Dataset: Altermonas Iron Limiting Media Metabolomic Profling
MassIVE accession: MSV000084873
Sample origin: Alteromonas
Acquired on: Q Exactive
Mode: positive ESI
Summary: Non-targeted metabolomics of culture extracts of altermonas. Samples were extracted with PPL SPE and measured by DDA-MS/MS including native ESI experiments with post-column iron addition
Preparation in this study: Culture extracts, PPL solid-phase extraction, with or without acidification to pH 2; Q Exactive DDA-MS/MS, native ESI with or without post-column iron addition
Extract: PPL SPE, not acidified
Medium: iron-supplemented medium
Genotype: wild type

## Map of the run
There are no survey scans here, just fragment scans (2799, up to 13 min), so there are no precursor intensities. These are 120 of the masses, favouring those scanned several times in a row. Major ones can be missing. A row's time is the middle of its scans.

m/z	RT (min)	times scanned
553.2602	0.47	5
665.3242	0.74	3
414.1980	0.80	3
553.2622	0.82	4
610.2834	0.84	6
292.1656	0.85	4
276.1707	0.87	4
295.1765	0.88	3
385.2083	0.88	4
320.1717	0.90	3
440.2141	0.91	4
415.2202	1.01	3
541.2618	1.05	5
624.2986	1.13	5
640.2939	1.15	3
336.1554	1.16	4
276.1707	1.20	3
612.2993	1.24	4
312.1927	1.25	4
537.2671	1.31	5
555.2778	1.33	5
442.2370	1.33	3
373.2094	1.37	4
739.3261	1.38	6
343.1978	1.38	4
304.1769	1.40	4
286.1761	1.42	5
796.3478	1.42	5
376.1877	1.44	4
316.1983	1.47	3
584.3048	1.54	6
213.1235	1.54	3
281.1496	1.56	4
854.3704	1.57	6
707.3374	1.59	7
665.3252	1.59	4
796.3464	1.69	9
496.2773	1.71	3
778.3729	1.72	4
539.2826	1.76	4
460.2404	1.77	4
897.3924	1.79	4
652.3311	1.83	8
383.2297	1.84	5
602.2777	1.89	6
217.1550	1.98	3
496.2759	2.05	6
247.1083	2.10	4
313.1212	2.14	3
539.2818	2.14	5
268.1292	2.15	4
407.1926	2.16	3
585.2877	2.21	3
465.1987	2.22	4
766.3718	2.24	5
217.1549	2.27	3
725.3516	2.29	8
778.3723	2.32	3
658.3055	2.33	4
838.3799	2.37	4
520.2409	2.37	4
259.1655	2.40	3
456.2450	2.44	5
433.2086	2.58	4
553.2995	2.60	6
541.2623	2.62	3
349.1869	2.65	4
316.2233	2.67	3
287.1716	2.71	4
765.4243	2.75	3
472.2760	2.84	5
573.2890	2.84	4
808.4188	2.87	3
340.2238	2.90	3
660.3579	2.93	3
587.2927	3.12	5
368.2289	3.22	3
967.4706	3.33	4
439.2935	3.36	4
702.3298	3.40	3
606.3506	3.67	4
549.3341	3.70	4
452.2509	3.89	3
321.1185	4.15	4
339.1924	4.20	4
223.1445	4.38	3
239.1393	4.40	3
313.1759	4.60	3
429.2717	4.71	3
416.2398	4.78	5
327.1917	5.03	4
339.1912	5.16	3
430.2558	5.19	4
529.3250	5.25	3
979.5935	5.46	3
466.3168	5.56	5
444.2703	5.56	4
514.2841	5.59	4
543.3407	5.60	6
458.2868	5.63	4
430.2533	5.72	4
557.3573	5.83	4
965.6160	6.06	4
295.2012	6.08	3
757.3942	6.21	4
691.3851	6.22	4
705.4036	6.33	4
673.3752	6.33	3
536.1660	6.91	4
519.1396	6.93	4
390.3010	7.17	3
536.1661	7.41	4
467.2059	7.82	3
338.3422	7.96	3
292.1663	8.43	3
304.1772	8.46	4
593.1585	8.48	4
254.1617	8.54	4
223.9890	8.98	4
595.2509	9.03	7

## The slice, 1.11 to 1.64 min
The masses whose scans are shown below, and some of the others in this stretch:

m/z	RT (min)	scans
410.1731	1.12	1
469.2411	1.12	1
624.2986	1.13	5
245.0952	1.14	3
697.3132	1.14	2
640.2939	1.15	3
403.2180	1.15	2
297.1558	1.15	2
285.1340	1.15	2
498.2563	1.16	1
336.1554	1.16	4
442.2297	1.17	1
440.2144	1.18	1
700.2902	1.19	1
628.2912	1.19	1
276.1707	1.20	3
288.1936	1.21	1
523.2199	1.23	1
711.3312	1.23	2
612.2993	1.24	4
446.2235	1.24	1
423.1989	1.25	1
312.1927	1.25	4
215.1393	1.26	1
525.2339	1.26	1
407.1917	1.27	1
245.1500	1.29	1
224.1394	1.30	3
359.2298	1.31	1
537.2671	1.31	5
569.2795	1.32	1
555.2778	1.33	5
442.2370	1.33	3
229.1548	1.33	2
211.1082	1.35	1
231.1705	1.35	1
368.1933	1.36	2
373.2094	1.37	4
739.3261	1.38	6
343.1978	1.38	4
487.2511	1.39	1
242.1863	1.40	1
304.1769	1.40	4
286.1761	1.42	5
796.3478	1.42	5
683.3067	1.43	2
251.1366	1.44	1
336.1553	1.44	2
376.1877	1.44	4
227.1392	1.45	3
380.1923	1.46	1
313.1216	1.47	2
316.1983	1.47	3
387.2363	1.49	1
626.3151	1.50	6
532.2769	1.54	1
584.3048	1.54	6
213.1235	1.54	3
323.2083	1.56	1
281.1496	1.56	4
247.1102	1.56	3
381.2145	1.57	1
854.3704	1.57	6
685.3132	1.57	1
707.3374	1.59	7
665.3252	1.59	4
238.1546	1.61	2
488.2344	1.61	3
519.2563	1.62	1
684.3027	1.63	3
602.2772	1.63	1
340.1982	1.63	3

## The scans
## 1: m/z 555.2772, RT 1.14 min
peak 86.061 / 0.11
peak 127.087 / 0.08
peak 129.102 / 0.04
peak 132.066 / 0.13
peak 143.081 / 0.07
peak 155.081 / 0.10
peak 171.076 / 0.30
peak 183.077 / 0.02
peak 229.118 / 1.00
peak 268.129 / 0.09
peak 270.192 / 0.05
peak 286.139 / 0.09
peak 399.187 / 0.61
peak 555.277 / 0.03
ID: Ion C24H39N6O9+, likely [M+H]+ of C24H38N6O9; structure open.
Possible structures for C24H38N6O9 [M+H]+ (probability): 0.13 CC(C)C(NC(=O)CN)C(=O)N1CC(O)CC1C(=O)NCC(=O)N1CCCC1C(=O)N1CC(O)CC1C(=O)O (in silico); 0.87 not listed

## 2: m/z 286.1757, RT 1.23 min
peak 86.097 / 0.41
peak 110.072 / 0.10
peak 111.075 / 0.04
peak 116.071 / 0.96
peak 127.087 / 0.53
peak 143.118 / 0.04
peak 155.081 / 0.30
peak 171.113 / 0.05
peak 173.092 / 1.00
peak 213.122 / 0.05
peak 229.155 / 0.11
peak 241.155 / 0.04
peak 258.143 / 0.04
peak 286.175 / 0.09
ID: Assigned ions: 173.092 C7H13N2O3+, 127.087 C6H11N2O+, 116.071 C5H10NO2+. Ion formula C13H24N3O4+; adduct and structure open. Possibly formed in the source.

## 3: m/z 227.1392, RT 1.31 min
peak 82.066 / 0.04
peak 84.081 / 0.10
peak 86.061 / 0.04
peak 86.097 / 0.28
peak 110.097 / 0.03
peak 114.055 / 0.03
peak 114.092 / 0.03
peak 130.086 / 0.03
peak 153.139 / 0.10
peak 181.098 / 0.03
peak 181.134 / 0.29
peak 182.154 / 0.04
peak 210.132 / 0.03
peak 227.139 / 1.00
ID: Ion C11H19N2O3+, likely [M+H]+ of C11H18N2O3; structure open. Class: Carboxylic acids and derivatives.
Possible structures for C11H18N2O3 [M+H]+ (probability): 0.27 CC(C)CC1NC(=O)C2C(O)CCN2C1=O; 0.12 cyclo(L-Leu-L-4-Hyp), CC(C)CC1NC(=O)C2CC(O)CN2C1=O; 0.09 cyclo(2-Hydroxy-Pro-Leu), CC(C)CC1NC(=O)C2(O)CCCN2C1=O; 0.06 CCC(C)C1NC(=O)C2C(O)CCN2C1=O; 0.06 CC(C)CC1N=C(O)C2CCC(O)N2C1=O; 0.40 not listed

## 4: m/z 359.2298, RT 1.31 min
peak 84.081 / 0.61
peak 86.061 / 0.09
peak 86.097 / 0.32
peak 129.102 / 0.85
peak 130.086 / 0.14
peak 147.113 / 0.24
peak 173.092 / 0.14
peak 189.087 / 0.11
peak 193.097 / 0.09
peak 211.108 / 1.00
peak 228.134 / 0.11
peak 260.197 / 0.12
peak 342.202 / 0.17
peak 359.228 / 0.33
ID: Ion C16H31N4O5+, likely [M+H]+ of C16H30N4O5; structure open.

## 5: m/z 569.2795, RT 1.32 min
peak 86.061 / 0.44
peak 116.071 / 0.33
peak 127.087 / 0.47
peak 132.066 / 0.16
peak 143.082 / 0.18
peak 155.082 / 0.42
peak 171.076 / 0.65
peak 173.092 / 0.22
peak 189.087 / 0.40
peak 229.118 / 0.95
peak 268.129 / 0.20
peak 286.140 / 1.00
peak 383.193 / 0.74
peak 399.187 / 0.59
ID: Small ions: 173.092 C7H13N2O3+, 171.076 C7H11N2O3+, 127.087 C6H11N2O+, 116.071 C5H10NO2+, 86.061 C4H8NO+. Tentative formulas, best first: C21H41N6O12+ 0.09. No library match.

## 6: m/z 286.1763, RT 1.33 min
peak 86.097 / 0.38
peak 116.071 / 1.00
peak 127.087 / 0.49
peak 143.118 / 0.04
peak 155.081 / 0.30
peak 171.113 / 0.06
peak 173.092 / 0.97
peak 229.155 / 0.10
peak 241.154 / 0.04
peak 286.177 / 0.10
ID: Assigned ions: 173.092 C7H13N2O3+, 116.071 C5H10NO2+. Ion C13H24N3O4+, likely [M+H]+ of C13H23N3O4; structure open.
Possible structures for C13H23N3O4 [M+H]+ (probability): 0.21 CC(C)CC(N)C(=O)NCC(=O)N1CCCC1C(=O)O; 0.12 Gly-Leu-Pro, CC(C)CC(NC(=O)CN)C(=O)N1CCCC1C(=O)O; 0.05 Ile-Gly-Pro, CCC(C)C(N)C(=O)NCC(=O)N1CCCC1C(=O)O; 0.62 not listed

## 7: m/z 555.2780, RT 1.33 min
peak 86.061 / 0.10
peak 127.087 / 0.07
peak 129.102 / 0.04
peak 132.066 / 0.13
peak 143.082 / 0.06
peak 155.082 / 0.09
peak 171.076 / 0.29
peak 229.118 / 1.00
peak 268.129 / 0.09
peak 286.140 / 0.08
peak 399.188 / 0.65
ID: Ion C24H39N6O9+, likely [M+H]+ of C24H38N6O9; structure open.
Possible structures for C24H38N6O9 [M+H]+ (probability): 0.13 CC(C)C(NC(=O)CN)C(=O)N1CC(O)CC1C(=O)NCC(=O)N1CCCC1C(=O)N1CC(O)CC1C(=O)O (in silico); 0.87 not listed

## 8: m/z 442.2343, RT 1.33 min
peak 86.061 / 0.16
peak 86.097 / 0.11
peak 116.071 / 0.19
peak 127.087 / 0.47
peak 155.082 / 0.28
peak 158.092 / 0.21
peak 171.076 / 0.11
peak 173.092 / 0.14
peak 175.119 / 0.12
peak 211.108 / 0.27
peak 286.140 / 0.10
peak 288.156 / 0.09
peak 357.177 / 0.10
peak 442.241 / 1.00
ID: Small ions: 173.092 C7H13N2O3+, 171.076 C7H11N2O3+, 127.087 C6H11N2O+, 116.071 C5H10NO2+, 86.061 C4H8NO+. Tentative formulas, best first: C24H32N3O5+ 0.81. The first would be C24H31N3O5 as [M+H]+. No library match.

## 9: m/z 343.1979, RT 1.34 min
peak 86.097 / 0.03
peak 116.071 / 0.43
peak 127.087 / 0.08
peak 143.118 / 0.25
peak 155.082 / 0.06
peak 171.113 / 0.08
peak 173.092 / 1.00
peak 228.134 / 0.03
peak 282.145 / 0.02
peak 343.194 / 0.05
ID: Ion C15H27N4O5+, likely [M+H]+ of C15H26N4O5; structure open. Class: Polypeptides.

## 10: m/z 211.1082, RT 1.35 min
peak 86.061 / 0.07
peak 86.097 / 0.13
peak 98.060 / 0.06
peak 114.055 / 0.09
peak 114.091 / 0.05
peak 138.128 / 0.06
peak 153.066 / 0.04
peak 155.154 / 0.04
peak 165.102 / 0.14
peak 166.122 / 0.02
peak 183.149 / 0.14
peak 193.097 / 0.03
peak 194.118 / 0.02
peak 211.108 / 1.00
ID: Losses from the precursor: H2O to 193.097, CH2O2 to 165.102. Ion C10H15N2O3+, likely [M+H]+ of C10H14N2O3; structure open. Class: Carboxylic acids and derivatives.
Possible structures for C10H14N2O3 [M+H]+ (probability): 0.22 Cyclic-Pro-hyp, O=C1C2CC(O)CN2C(=O)C2CCCN12; 0.04 Pelopurin A, O=C1C2CCCN2C(=O)C2(O)CCCN12; 0.74 not listed

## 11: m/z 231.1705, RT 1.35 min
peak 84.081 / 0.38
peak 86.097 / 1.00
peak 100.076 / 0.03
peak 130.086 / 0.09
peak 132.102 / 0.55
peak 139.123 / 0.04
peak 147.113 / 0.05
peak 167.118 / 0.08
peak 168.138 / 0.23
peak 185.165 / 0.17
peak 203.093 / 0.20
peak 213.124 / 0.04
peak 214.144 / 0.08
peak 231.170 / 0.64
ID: Ion formula C11H23N2O3+; adduct and structure open. Class: Carboxylic acids and derivatives.

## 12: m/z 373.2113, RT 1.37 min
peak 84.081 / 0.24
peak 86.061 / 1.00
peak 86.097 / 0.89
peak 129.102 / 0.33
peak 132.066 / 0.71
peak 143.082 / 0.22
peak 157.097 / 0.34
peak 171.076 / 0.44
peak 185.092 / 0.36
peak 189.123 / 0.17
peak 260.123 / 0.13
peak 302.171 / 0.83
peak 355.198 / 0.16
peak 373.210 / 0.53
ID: Ion C16H29N4O6+, likely [M+H]+ of C16H28N4O6; structure open. Class: Carboxylic acids and derivatives.

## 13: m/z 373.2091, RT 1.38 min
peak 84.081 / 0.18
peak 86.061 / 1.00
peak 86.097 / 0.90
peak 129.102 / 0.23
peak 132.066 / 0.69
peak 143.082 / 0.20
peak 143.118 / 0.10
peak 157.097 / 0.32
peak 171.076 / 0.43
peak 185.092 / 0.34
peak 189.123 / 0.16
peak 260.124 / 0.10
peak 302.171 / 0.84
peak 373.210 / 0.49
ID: Peaks explained: 302.171 C13H24N3O5+, 132.066 C5H10NO3+, 86.097 C5H12N+, 86.061 C4H8NO+. Ion C16H29N4O6+, likely [M+H]+ of C16H28N4O6; structure open. Class: Carboxylic acids and derivatives.

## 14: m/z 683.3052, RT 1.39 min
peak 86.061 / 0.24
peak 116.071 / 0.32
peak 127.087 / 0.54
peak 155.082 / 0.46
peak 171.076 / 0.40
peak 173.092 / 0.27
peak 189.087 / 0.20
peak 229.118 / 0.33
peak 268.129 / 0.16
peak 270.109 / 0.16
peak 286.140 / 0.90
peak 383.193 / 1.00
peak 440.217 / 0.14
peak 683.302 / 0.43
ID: Small ions: 173.092 C7H13N2O3+, 171.076 C7H11N2O3+, 127.087 C6H11N2O+, 116.071 C5H10NO2+, 86.061 C4H8NO+. No confident formula. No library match.

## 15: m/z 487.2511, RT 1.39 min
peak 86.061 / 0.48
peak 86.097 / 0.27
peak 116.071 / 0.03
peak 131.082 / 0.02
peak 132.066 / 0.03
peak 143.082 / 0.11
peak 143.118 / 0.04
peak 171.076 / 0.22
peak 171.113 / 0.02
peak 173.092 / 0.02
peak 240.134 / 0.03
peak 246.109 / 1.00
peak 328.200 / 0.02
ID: Assigned product ions: 246.109 C9H16N3O5+, 86.097 C5H12N+, 86.061 C4H8NO+. Ion formula C20H35N6O8+; adduct and structure open.

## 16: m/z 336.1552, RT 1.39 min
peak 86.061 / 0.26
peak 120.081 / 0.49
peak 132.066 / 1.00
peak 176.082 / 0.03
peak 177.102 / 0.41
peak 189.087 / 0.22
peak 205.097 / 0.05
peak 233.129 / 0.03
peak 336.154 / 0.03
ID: Ion C16H22N3O5+, likely [M+H]+ of C16H21N3O5; structure open. Class: Carboxylic acids and derivatives.
Possible structures for C16H21N3O5 [M+H]+ (probability): 0.21 NC(Cc1ccccc1)C(=O)NCC(=O)N1CC(O)CC1C(=O)O (in silico); 0.79 not listed

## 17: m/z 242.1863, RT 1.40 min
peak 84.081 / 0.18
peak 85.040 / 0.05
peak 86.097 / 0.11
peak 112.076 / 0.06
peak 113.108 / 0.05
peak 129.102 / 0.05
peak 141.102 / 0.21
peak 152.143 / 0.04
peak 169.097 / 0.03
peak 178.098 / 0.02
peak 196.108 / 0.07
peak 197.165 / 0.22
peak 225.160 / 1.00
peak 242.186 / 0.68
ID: Ion C12H24N3O2+, likely [M+H]+ of C12H23N3O2; structure open.
Possible structures for C12H23N3O2 [M+H]+ (probability): 0.23 3-(4-aminobutyl)-6-(2-methylpropyl)piperazine-2,5-dione, CC(C)CC1NC(=O)C(CCCCN)NC1=O; 0.10 3-(4-aminobutyl)-6-[(2S)-butan-2-yl]piperazine-2,5-dione, CCC(C)C1NC(=O)C(CCCCN)NC1=O (in silico); 0.67 not listed

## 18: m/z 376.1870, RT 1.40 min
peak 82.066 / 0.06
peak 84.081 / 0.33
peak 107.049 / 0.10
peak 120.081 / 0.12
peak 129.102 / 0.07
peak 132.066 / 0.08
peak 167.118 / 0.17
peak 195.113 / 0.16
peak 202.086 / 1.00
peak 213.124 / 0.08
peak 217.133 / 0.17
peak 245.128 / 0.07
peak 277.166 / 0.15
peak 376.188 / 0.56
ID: Ion formula probably C19H26N3O5+.

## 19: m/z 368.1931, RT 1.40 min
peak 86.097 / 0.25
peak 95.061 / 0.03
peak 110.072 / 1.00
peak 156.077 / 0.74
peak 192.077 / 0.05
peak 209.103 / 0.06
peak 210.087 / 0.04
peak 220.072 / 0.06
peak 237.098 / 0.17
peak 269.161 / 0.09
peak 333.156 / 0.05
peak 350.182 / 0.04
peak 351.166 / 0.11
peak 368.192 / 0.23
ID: Losses from the precursor: NH3 to 351.166. Ion C16H26N5O5+, likely [M+H]+ of C16H25N5O5; structure open.

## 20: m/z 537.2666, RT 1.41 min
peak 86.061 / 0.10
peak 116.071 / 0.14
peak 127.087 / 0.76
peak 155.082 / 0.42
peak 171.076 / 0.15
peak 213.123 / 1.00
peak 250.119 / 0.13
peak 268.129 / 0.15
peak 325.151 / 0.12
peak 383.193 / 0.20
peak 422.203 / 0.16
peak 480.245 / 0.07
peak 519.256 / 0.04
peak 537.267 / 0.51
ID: Ion C24H37N6O8+, likely [M+H]+ of C24H36N6O8; structure open. Class: Carboxylic acids and derivatives.

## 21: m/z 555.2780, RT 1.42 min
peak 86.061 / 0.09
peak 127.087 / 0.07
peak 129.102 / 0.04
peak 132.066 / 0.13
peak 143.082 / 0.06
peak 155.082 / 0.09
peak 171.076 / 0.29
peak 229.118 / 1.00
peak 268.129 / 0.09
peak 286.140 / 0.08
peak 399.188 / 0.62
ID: Fragments: 399.188 C17H27N4O7+, 229.118 C10H17N2O4+, 171.076 C7H11N2O3+, 132.066 C5H10NO3+. Ion C24H39N6O9+, likely [M+H]+ of C24H38N6O9; structure open.
Possible structures for C24H38N6O9 [M+H]+ (probability): 0.13 CC(C)C(NC(=O)CN)C(=O)N1CC(O)CC1C(=O)NCC(=O)N1CCCC1C(=O)N1CC(O)CC1C(=O)O (in silico); 0.87 not listed

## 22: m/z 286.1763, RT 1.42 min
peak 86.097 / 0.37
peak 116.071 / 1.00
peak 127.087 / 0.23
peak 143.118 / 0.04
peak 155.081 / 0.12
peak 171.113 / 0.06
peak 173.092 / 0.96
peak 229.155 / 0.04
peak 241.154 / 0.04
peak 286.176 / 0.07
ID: Ion C13H24N3O4+, likely [M+H]+ of C13H23N3O4; structure open.
Possible structures for C13H23N3O4 [M+H]+ (probability): 0.21 CC(C)CC(N)C(=O)NCC(=O)N1CCCC1C(=O)O; 0.12 Gly-Leu-Pro, CC(C)CC(NC(=O)CN)C(=O)N1CCCC1C(=O)O; 0.05 Ile-Gly-Pro, CCC(C)C(N)C(=O)NCC(=O)N1CCCC1C(=O)O; 0.62 not listed

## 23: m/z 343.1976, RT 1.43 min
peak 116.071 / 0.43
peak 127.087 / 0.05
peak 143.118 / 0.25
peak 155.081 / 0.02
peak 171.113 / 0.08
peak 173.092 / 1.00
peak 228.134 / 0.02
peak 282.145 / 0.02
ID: Assigned ions: 173.092 C7H13N2O3+, 116.071 C5H10NO2+. Ion C15H27N4O5+, likely [M+H]+ of C15H26N4O5; structure open. Class: Polypeptides.

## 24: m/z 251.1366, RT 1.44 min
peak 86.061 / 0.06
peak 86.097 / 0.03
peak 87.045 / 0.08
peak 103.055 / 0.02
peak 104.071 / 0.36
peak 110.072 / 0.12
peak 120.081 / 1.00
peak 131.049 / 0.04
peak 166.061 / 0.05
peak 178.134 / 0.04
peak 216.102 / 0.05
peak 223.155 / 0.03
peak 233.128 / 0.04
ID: Ion C11H20N2NaO3+, likely [M+Na]+ of C11H20N2O3; structure open. Class: Carboxylic acids and derivatives. This ion alone may not settle the call.

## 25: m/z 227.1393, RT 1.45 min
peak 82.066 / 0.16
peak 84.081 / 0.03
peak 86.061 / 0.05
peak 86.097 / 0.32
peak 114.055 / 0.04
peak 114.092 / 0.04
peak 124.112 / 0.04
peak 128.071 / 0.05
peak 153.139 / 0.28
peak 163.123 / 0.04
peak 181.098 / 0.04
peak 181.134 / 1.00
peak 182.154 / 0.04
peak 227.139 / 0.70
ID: Ion C11H19N2O3+, likely [M+H]+ of C11H18N2O3; structure open. Class: Carboxylic acids and derivatives.
Possible structures for C11H18N2O3 [M+H]+ (probability): 0.27 CC(C)CC1NC(=O)C2C(O)CCN2C1=O; 0.12 cyclo(L-Leu-L-4-Hyp), CC(C)CC1NC(=O)C2CC(O)CN2C1=O; 0.09 cyclo(2-Hydroxy-Pro-Leu), CC(C)CC1NC(=O)C2(O)CCCN2C1=O; 0.06 CCC(C)C1NC(=O)C2C(O)CCN2C1=O; 0.06 CC(C)CC1N=C(O)C2CCC(O)N2C1=O; 0.40 not listed

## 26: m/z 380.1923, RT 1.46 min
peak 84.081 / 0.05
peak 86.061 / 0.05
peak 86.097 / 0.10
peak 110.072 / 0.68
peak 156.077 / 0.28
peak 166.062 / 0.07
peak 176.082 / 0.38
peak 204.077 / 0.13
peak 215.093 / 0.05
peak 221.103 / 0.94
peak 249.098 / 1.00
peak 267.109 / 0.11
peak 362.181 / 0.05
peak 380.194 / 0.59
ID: Ion C17H26N5O5+, likely [M+H]+ of C17H25N5O5; structure open.

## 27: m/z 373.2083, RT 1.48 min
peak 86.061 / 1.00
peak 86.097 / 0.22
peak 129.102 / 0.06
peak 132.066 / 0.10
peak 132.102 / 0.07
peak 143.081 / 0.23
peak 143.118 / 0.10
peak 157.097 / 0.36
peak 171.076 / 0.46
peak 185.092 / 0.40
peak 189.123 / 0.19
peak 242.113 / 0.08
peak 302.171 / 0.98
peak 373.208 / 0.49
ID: Ion C16H29N4O6+, likely [M+H]+ of C16H28N4O6; structure open. Class: Carboxylic acids and derivatives.
Possible structures for C16H28N4O6 [M+H]+ (probability): 0.09 CC(C)CC(NC(=O)CNC(=O)C1CC(O)CN1C(=O)C(C)N)C(=O)O (in silico); 0.03 CCC(C)C(NC(=O)CNC(=O)C1CC(O)CN1C(=O)C(C)N)C(=O)O (in silico); 0.88 not listed

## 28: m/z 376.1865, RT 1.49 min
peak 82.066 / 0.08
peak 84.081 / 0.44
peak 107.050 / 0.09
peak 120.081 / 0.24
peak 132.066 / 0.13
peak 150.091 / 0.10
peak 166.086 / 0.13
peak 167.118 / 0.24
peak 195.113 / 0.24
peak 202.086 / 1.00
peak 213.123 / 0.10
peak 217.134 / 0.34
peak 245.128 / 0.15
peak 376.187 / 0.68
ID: Assigned ions: 217.134 C13H17N2O+, 202.086 C12H12NO2+, 195.113 C10H15N2O2+, 167.118 C9H15N2O+, 120.081 C8H10N+, 84.081 C5H10N+. Ion formula probably C19H26N3O5+.

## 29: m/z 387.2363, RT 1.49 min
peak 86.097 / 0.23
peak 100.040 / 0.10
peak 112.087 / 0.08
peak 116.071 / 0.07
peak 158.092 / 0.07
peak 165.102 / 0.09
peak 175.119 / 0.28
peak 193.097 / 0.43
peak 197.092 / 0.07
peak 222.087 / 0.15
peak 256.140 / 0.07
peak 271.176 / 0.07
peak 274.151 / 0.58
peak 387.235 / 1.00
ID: Ion C16H31N6O5+, likely [M+H]+ of C16H30N6O5; structure open.

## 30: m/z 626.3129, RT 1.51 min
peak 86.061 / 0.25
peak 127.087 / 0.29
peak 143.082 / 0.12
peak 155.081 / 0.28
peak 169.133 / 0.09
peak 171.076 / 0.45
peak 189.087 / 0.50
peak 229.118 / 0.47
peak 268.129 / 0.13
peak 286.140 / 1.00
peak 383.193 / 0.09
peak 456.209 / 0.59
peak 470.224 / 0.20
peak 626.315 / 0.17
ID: Peaks explained: 456.209 C19H30N5O8+, 286.140 C12H20N3O5+. Ion C27H44N7O10+, likely [M+H]+ of C27H43N7O10; structure open.

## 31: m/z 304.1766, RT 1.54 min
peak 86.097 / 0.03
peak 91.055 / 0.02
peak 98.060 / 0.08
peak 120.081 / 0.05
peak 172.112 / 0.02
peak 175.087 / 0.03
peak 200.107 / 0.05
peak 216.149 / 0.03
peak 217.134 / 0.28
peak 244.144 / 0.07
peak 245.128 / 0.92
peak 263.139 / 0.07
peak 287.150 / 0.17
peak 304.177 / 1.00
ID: Losses from the precursor: NH3 to 287.150. Tentatively N=C(N)NCCCC1NC(=O)C(Cc2ccccc2)NC1=O or a related isomer (C15H21N5O2, [M+H]+). Class: Carboxylic acids and derivatives.

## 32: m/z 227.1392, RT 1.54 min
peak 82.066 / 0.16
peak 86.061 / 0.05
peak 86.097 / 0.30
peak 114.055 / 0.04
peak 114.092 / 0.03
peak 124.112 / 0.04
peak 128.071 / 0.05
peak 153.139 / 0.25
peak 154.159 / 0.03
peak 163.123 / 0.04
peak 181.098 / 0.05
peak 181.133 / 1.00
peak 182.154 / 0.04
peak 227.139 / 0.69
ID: Fragment formulas: 181.133 C10H17N2O+, 153.139 C9H17N2+, 86.097 C5H12N+. Ion formula C11H19N2O3+; adduct and structure open. Class: Carboxylic acids and derivatives.

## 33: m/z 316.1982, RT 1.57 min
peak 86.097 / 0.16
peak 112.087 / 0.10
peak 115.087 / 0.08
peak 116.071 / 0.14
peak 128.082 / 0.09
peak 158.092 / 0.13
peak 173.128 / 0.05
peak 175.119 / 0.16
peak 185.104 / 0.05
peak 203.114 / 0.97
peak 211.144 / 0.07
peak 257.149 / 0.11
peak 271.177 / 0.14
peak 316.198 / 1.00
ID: Ion C13H26N5O4+, likely [M+H]+ of C13H25N5O4; structure open. Class: Carboxylic acids and derivatives.

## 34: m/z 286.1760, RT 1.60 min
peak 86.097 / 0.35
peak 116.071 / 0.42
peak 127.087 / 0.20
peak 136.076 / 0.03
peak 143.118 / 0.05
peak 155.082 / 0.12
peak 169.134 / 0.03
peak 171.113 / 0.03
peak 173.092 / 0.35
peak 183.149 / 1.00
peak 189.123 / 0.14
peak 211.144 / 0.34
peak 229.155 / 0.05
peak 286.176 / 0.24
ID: Assigned product ions: 211.144 C11H19N2O2+, 183.149 C10H19N2O+, 173.092 C7H13N2O3+, 127.087 C6H11N2O+, 116.071 C5H10NO2+, 86.097 C5H12N+. Ion C13H24N3O4+, likely [M+H]+ of C13H23N3O4; structure open.
Possible structures for C13H23N3O4 [M+H]+ (probability): 0.20 CC(C)CC(N)C(=O)NCC(=O)N1CCCC1C(=O)O; 0.05 Ile-Gly-Pro, CCC(C)C(N)C(=O)NCC(=O)N1CCCC1C(=O)O; 0.75 not listed

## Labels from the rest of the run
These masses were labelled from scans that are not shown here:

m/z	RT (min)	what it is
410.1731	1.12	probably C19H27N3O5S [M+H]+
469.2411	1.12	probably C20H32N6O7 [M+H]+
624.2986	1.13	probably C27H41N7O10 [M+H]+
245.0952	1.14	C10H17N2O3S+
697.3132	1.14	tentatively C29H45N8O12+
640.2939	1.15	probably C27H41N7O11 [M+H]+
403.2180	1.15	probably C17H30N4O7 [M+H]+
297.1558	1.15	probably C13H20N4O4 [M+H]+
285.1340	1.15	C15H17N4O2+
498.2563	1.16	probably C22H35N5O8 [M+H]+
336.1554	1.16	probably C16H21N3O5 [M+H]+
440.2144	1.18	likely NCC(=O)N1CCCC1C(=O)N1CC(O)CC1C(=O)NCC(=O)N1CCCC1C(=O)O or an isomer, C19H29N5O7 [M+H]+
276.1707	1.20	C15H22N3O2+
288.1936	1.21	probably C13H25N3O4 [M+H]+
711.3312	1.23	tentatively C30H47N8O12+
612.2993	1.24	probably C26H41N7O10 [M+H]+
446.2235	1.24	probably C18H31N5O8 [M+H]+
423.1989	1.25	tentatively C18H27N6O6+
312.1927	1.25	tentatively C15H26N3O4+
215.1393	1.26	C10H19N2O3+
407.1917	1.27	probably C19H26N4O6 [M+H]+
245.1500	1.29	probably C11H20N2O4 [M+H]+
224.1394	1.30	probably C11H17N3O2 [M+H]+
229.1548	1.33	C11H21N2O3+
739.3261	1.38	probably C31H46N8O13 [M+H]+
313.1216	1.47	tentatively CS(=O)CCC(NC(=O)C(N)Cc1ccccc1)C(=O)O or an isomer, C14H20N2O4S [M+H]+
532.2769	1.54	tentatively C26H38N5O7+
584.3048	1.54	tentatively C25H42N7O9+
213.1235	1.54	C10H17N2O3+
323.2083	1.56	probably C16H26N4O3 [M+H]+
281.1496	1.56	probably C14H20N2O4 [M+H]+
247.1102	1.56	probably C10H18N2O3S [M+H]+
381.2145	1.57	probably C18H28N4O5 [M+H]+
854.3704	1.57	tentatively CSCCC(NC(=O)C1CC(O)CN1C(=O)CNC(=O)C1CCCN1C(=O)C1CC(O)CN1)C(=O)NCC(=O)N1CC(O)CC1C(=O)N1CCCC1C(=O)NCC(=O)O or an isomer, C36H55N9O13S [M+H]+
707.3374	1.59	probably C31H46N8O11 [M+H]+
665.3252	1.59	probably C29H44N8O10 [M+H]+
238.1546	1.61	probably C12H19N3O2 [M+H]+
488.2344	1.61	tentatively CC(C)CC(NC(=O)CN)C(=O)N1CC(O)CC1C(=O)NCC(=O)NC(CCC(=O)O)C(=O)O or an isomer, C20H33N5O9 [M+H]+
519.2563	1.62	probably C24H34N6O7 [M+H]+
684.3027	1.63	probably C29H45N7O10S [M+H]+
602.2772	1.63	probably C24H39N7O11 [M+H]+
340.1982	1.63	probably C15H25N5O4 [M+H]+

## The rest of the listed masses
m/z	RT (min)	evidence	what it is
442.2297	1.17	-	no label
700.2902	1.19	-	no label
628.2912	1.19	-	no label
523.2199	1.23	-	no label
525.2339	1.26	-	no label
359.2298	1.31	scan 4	probably C16H30N4O5 [M+H]+
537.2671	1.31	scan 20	probably C24H36N6O8 [M+H]+
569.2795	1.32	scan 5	no label
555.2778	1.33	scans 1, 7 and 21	probably C24H38N6O9 [M+H]+
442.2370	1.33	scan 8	no label
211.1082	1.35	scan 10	probably C10H14N2O3 [M+H]+
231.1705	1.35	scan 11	C11H23N2O3+
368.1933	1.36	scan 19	probably C16H25N5O5 [M+H]+
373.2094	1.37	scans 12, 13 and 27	probably C16H28N4O6 [M+H]+
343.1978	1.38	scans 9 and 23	probably C15H26N4O5 [M+H]+
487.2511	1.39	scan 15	C20H35N6O8+
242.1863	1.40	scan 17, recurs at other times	probably C12H23N3O2 [M+H]+ (perhaps background, or a peak's tail)
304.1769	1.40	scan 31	tentatively N=C(N)NCCCC1NC(=O)C(Cc2ccccc2)NC1=O or an isomer, C15H21N5O2 [M+H]+
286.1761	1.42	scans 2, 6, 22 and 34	probably C13H23N3O4 [M+H]+
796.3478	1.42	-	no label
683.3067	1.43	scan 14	no label
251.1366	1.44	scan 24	probably C11H20N2O3 [M+Na]+
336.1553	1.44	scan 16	probably C16H21N3O5 [M+H]+
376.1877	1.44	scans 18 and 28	tentatively C19H26N3O5+
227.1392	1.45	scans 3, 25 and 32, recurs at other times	probably C11H18N2O3 [M+H]+ (perhaps background, or a peak's tail)
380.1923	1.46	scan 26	probably C17H25N5O5 [M+H]+
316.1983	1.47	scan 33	probably C13H25N5O4 [M+H]+
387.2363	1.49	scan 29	probably C16H30N6O5 [M+H]+
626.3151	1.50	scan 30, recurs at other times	probably C27H43N7O10 [M+H]+ (perhaps background, or a peak's tail)
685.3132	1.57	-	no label